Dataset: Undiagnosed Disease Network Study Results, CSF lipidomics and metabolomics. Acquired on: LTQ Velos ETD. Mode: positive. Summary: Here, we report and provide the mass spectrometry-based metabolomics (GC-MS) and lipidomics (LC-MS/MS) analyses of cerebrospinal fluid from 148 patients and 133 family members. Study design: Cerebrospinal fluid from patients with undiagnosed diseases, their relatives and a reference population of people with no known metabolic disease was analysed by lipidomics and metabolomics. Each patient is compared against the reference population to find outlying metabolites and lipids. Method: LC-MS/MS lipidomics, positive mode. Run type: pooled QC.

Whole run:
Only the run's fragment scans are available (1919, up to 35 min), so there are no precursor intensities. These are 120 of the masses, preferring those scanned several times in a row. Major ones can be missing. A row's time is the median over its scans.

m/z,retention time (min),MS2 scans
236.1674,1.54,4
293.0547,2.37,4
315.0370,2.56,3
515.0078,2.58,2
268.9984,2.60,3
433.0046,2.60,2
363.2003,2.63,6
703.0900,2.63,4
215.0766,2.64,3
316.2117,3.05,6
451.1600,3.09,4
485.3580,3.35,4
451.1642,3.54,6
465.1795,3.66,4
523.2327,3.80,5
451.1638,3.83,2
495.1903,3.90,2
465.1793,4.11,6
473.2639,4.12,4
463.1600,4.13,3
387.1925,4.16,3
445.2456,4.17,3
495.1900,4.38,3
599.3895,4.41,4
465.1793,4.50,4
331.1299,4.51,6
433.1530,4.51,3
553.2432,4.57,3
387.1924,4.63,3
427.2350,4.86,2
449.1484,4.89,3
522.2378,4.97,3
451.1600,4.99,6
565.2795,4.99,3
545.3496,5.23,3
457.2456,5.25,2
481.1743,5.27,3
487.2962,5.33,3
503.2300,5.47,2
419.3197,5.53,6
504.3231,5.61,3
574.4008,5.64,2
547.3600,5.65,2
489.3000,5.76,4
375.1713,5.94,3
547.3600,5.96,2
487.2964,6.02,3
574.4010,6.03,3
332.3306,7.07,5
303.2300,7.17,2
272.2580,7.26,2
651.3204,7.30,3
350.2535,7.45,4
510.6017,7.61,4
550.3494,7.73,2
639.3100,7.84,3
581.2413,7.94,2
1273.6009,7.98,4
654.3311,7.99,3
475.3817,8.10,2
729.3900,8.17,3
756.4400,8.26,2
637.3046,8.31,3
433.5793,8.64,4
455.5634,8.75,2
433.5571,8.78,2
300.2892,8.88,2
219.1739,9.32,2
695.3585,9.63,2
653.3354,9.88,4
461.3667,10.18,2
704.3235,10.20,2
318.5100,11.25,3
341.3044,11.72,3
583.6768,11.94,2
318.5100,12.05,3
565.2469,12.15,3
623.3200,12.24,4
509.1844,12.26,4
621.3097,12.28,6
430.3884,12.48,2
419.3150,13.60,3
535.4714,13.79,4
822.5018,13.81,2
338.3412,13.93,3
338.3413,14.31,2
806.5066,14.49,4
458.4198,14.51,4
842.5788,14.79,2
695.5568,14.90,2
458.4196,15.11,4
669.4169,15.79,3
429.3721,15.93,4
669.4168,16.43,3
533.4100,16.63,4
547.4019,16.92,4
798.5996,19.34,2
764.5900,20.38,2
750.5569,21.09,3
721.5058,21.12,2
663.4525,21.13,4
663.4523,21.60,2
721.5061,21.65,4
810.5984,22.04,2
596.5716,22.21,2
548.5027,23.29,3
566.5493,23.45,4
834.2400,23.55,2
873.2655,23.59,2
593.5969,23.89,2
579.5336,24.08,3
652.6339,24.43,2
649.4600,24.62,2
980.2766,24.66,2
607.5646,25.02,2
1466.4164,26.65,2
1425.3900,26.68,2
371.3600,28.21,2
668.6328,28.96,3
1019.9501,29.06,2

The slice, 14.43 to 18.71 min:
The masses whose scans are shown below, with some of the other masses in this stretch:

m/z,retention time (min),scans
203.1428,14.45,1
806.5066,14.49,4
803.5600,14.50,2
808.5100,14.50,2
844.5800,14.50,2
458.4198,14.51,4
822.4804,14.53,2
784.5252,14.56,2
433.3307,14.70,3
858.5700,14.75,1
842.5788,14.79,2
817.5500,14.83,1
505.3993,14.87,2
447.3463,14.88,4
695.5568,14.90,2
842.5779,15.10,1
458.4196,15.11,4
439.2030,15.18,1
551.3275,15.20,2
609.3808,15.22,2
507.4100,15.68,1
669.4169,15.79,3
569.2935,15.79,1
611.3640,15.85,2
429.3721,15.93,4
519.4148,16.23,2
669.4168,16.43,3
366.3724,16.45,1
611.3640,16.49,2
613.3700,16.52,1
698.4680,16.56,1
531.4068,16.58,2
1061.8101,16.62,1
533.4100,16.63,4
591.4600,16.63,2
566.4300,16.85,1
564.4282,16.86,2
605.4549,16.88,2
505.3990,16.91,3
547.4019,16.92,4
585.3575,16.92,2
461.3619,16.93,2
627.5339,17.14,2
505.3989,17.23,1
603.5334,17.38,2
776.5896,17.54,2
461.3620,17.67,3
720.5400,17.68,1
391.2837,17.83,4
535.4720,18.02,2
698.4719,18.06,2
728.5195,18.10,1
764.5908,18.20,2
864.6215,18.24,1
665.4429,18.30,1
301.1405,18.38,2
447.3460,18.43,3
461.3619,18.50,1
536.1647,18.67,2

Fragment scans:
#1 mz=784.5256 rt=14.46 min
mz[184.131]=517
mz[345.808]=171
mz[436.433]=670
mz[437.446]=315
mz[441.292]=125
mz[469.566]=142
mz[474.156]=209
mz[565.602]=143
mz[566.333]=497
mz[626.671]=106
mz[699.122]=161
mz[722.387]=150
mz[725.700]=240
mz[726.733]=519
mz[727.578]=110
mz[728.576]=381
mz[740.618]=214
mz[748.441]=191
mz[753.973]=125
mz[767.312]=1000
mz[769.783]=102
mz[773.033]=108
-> Ion formula probably C48H70N3O6+. This ion alone may not settle the call. Much of the strong signal is not assigned to this ion.

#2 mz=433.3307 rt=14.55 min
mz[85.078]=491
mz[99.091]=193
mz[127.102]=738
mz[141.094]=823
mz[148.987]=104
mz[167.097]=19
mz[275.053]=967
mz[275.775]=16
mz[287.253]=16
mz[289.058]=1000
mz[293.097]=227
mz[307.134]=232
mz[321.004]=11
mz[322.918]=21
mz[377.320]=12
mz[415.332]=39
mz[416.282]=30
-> Ion formula probably C27H45O4+. A better scan would help confirm this. Much of the strong signal is not assigned to this ion.

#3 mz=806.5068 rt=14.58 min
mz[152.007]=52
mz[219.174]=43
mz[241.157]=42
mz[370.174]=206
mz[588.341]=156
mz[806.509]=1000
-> [M+Na]+ of C48H69N3O6; a weak lead is CC(C)Cc1cc(Cn2c(=O)n(Cc3cc(CC(C)C)c(O)c(C(C)(C)C)c3)c(=O)n(Cc3cc(CC(C)C)c(O)c(C(C)(C)C)c3)c2=O)cc(C(C)(C)C)c1O or something close to it. (p = 0.51).
Peaks: 806.509 precursor; 370.174 C18H25N3NaO4+; 241.157 C15H22NaO+; 219.174 C15H23O+; 152.007 C3H3N3NaO3+

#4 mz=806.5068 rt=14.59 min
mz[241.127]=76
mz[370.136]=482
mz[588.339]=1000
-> Likely formula C48H69N3O6 ([M+Na]+, ion C48H69N3NaO6+). A better scan would help confirm this. (p = 0.75).
Peaks: 588.339 C33H47N3NaO5+; 370.136 C17H21N3NaO5+

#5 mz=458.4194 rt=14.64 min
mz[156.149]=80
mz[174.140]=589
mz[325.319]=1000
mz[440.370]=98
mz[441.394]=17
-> Composition C27H56NO4+; not identified further. A better scan would help confirm this.

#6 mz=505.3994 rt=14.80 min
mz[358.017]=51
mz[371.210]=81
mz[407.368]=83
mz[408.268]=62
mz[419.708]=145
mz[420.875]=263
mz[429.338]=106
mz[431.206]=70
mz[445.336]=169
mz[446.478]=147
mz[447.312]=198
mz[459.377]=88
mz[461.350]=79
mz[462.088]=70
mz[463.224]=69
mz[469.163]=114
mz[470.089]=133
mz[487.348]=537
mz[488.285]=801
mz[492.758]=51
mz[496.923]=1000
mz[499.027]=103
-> Ion formula probably C30H53N2O4+. A better scan would help confirm this. Much of the strong signal is not assigned to this ion.

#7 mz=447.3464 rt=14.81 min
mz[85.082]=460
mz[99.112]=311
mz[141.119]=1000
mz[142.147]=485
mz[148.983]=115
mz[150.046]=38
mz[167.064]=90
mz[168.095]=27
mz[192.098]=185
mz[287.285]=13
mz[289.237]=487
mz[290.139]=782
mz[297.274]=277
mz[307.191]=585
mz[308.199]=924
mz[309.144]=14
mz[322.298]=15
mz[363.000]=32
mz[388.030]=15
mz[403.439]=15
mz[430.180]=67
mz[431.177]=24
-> Ion formula probably C28H47O4+. Much of the strong signal is not assigned to this ion.

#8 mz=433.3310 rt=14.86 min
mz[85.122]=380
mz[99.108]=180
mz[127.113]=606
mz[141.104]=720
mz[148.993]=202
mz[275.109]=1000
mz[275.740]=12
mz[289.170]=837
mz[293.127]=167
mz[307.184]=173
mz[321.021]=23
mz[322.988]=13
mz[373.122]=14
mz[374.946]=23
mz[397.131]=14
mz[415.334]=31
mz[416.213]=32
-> Ion formula probably C27H45O4+. A better scan would help confirm this. Much of the strong signal is not assigned to this ion.

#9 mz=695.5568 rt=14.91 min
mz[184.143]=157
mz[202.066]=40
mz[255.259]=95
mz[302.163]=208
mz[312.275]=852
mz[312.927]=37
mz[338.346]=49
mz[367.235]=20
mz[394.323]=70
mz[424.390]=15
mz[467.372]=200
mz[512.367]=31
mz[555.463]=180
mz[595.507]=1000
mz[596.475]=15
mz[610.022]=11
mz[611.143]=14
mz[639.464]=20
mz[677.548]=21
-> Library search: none. No confident formula.

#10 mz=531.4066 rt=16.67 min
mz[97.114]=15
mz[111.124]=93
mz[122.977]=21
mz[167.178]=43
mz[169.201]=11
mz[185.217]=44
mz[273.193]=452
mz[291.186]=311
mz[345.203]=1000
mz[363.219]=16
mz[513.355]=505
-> Ion formula probably C30H59O5S+. A better scan would help confirm this. Much of the strong signal is not assigned to this ion.

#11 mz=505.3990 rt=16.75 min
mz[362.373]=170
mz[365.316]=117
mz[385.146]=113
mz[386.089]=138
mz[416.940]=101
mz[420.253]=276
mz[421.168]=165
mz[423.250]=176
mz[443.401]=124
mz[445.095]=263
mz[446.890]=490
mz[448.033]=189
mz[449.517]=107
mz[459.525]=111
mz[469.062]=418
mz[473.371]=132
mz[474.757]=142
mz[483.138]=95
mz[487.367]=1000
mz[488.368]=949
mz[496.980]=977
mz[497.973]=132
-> Ion formula probably C30H53N2O4+.

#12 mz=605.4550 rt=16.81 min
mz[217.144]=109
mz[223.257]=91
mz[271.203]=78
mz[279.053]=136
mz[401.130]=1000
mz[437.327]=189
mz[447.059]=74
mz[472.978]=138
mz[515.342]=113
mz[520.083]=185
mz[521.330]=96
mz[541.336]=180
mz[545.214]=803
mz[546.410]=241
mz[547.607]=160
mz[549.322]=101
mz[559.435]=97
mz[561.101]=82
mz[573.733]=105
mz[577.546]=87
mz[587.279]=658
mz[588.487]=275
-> Ion formula probably C40H61O4+. A better scan would help confirm this.

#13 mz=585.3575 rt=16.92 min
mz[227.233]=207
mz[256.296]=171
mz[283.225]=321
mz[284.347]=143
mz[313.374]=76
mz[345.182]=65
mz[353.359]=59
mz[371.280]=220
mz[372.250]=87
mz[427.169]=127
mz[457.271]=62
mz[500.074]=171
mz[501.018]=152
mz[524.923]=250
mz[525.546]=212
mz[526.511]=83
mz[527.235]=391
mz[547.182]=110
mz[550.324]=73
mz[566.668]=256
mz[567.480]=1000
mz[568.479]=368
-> Ion formula probably C30H58KO6S+. This ion alone may not settle the call.

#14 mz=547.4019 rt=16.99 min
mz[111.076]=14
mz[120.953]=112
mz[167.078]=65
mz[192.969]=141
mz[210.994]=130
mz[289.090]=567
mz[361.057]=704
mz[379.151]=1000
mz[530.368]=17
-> Ion formula probably C30H59O6S+. A better scan would help confirm this. Much of the strong signal is not assigned to this ion.

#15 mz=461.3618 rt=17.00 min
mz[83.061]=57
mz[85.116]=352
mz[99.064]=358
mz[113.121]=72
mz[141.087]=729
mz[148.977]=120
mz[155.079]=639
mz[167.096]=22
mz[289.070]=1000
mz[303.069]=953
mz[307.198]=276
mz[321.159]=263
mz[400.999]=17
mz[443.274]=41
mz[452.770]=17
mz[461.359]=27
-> Ion formula probably C29H49O4+. A better scan would help confirm this. Much of the strong signal is not assigned to this ion.

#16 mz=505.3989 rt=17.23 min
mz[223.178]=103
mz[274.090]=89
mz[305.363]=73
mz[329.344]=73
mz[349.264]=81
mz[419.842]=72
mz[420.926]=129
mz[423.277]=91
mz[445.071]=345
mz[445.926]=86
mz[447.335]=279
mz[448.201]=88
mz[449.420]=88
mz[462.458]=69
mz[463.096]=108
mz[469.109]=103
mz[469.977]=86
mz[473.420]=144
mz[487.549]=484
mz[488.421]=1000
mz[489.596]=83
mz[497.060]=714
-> Ion formula probably C30H53N2O4+. A better scan would help confirm this. Much of the strong signal is not assigned to this ion.

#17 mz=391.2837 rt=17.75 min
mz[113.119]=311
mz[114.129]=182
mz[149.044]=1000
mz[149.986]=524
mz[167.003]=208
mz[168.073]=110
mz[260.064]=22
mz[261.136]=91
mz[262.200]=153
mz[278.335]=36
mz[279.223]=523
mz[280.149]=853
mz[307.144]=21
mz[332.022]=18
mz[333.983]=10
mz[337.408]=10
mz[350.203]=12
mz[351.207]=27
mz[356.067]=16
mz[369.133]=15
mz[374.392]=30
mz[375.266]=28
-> Ion formula probably C24H39O4+. A better scan would help confirm this. Much of the strong signal is not assigned to this ion.

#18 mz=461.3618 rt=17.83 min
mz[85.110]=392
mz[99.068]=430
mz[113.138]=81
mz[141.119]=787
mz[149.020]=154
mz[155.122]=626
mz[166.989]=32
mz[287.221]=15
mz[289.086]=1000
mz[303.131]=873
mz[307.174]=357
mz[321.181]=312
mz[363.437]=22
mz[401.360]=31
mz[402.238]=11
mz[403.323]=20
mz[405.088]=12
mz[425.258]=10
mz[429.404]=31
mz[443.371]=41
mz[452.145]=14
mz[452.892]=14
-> Composition C29H49O4+; not identified further. A better scan would help confirm this. Much of the strong signal is not assigned to this ion.

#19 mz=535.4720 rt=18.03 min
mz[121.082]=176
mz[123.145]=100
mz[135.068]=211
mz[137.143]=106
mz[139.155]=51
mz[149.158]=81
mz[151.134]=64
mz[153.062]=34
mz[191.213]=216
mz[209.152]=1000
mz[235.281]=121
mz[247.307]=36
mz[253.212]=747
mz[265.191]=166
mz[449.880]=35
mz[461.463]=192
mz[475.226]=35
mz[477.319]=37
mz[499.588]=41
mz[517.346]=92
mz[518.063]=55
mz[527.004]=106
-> Composition C34H63O4+; not identified further. A better scan would help confirm this.

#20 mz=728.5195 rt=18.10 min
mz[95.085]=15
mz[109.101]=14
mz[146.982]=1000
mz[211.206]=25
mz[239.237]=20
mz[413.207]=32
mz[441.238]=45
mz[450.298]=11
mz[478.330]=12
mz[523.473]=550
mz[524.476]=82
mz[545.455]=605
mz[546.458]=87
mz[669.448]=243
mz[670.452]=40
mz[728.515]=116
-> Likely formula C38H76NO8P ([M+Na]+, ion C38H76NNaO8P+). (p = 0.90).
Peaks: 728.515 precursor; 669.448 C35H67NaO8P+ (C3H9N lost); 523.473 C33H63O4+; 441.238 C21H39NaO6P+; 146.982 C2H5NaO4P+

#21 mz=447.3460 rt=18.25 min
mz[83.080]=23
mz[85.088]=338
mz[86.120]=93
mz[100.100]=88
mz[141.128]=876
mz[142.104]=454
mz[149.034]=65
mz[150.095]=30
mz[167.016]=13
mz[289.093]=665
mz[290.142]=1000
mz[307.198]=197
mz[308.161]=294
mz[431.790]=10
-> Ion formula probably C28H47O4+. Much of the strong signal is not assigned to this ion.

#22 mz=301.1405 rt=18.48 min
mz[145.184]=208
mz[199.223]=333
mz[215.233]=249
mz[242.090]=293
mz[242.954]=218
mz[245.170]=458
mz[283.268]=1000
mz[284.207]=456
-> Composition C16H22NaO4+; not identified further. This ion alone may not settle the call.

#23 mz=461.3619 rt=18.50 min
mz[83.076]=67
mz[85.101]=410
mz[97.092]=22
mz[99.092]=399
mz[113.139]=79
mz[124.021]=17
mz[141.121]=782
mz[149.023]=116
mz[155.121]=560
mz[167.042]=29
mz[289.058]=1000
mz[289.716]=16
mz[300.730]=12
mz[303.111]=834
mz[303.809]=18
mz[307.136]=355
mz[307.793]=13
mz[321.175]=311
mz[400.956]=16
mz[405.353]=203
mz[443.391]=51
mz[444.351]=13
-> Ion formula probably C29H49O4+. A better scan would help confirm this. Much of the strong signal is not assigned to this ion.

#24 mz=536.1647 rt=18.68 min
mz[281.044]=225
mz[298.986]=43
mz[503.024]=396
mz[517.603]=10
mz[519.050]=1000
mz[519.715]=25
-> Reads as siloxane background ion. A better scan would help confirm this. (p = 0.93)

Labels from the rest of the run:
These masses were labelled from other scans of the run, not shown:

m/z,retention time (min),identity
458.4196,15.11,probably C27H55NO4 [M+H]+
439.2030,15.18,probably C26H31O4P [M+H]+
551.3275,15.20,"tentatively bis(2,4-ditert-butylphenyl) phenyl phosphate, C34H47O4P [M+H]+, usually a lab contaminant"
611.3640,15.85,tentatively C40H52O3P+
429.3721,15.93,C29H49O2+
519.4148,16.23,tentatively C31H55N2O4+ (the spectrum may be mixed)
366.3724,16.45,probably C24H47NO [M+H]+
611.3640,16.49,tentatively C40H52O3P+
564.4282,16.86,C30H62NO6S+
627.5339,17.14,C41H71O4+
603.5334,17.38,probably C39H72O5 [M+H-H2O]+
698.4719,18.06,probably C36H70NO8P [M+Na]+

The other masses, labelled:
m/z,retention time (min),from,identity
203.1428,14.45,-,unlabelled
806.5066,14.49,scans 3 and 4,"tentatively CC(C)Cc1cc(Cn2c(=O)n(Cc3cc(CC(C)C)c(O)c(C(C)(C)C)c3)c(=O)n(Cc3cc(CC(C)C)c(O)c(C(C)(C)C)c3)c2=O)cc(C(C)(C)C)c1O or an isomer, C48H69N3O6 [M+Na]+, usually a lab contaminant"
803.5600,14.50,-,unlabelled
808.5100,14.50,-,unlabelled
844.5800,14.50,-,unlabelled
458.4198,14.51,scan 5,probably C27H56NO4+
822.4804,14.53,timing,"probably [M+K]+ of the molecule that gives 806.5066 (C48H69N3O6), usually a lab contaminant"
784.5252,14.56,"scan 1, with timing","probably [M+H]+ of the molecule that gives 806.5066 (C48H69N3O6), usually a lab contaminant"
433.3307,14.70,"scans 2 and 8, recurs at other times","tentatively C27H45O4+ (the spectrum may be mixed) (perhaps background, or a peak's tail)"
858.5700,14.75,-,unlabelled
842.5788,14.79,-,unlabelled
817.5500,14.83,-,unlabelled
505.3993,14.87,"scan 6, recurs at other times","tentatively C30H53N2O4+ (the spectrum may be mixed) (perhaps background, or a peak's tail)"
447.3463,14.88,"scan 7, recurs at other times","tentatively C28H47O4+ (the spectrum may be mixed) (perhaps background, or a peak's tail)"
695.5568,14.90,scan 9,unlabelled
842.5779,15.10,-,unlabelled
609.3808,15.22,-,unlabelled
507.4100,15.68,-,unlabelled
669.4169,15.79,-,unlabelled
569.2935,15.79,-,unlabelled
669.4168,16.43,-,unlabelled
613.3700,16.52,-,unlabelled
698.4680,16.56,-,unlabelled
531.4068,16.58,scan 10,tentatively C30H59O5S+ (the spectrum may be mixed)
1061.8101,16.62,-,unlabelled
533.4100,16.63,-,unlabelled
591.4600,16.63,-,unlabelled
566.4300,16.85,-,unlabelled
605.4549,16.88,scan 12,tentatively C40H61O4+
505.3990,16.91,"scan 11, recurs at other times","tentatively C30H53N2O4+ (perhaps background, or a peak's tail)"
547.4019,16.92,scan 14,tentatively C30H59O6S+ (the spectrum may be mixed)
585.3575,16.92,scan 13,tentatively C30H58KO6S+
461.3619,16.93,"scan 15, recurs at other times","tentatively C29H49O4+ (the spectrum may be mixed) (perhaps background, or a peak's tail)"
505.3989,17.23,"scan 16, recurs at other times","tentatively C30H53N2O4+ (the spectrum may be mixed) (perhaps background, or a peak's tail)"
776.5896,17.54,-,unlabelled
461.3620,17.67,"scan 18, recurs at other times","probably C29H49O4+ (the spectrum may be mixed) (perhaps background, or a peak's tail)"
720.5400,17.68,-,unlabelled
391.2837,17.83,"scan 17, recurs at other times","tentatively C24H39O4+ (the spectrum may be mixed) (perhaps background, or a peak's tail)"
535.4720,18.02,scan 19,probably C34H63O4+
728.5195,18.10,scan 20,probably C38H76NO8P [M+Na]+
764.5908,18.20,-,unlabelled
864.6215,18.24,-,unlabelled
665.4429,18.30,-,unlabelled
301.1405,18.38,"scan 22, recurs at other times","probably C16H22NaO4+ (perhaps background, or a peak's tail)"
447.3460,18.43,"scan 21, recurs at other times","tentatively C28H47O4+ (the spectrum may be mixed) (perhaps background, or a peak's tail)"
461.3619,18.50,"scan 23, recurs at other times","tentatively C29H49O4+ (the spectrum may be mixed) (perhaps background, or a peak's tail)"
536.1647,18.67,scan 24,probably a siloxane background ion

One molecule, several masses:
- At 14.49 min, 3 masses probably come from one molecule, tentatively CC(C)Cc1cc(Cn2c(=O)n(Cc3cc(CC(C)C)c(O)c(C(C)(C)C)c3)c(=O)n(Cc3cc(CC(C)C)c(O)c(C(C)(C)C)c3)c2=O)cc(C(C)(C)C)c1O or an isomer (C48H69N3O6), usually a lab contaminant: 806.5066 [M+Na]+, 784.5252 [M+H]+ and 822.4804 [M+K]+.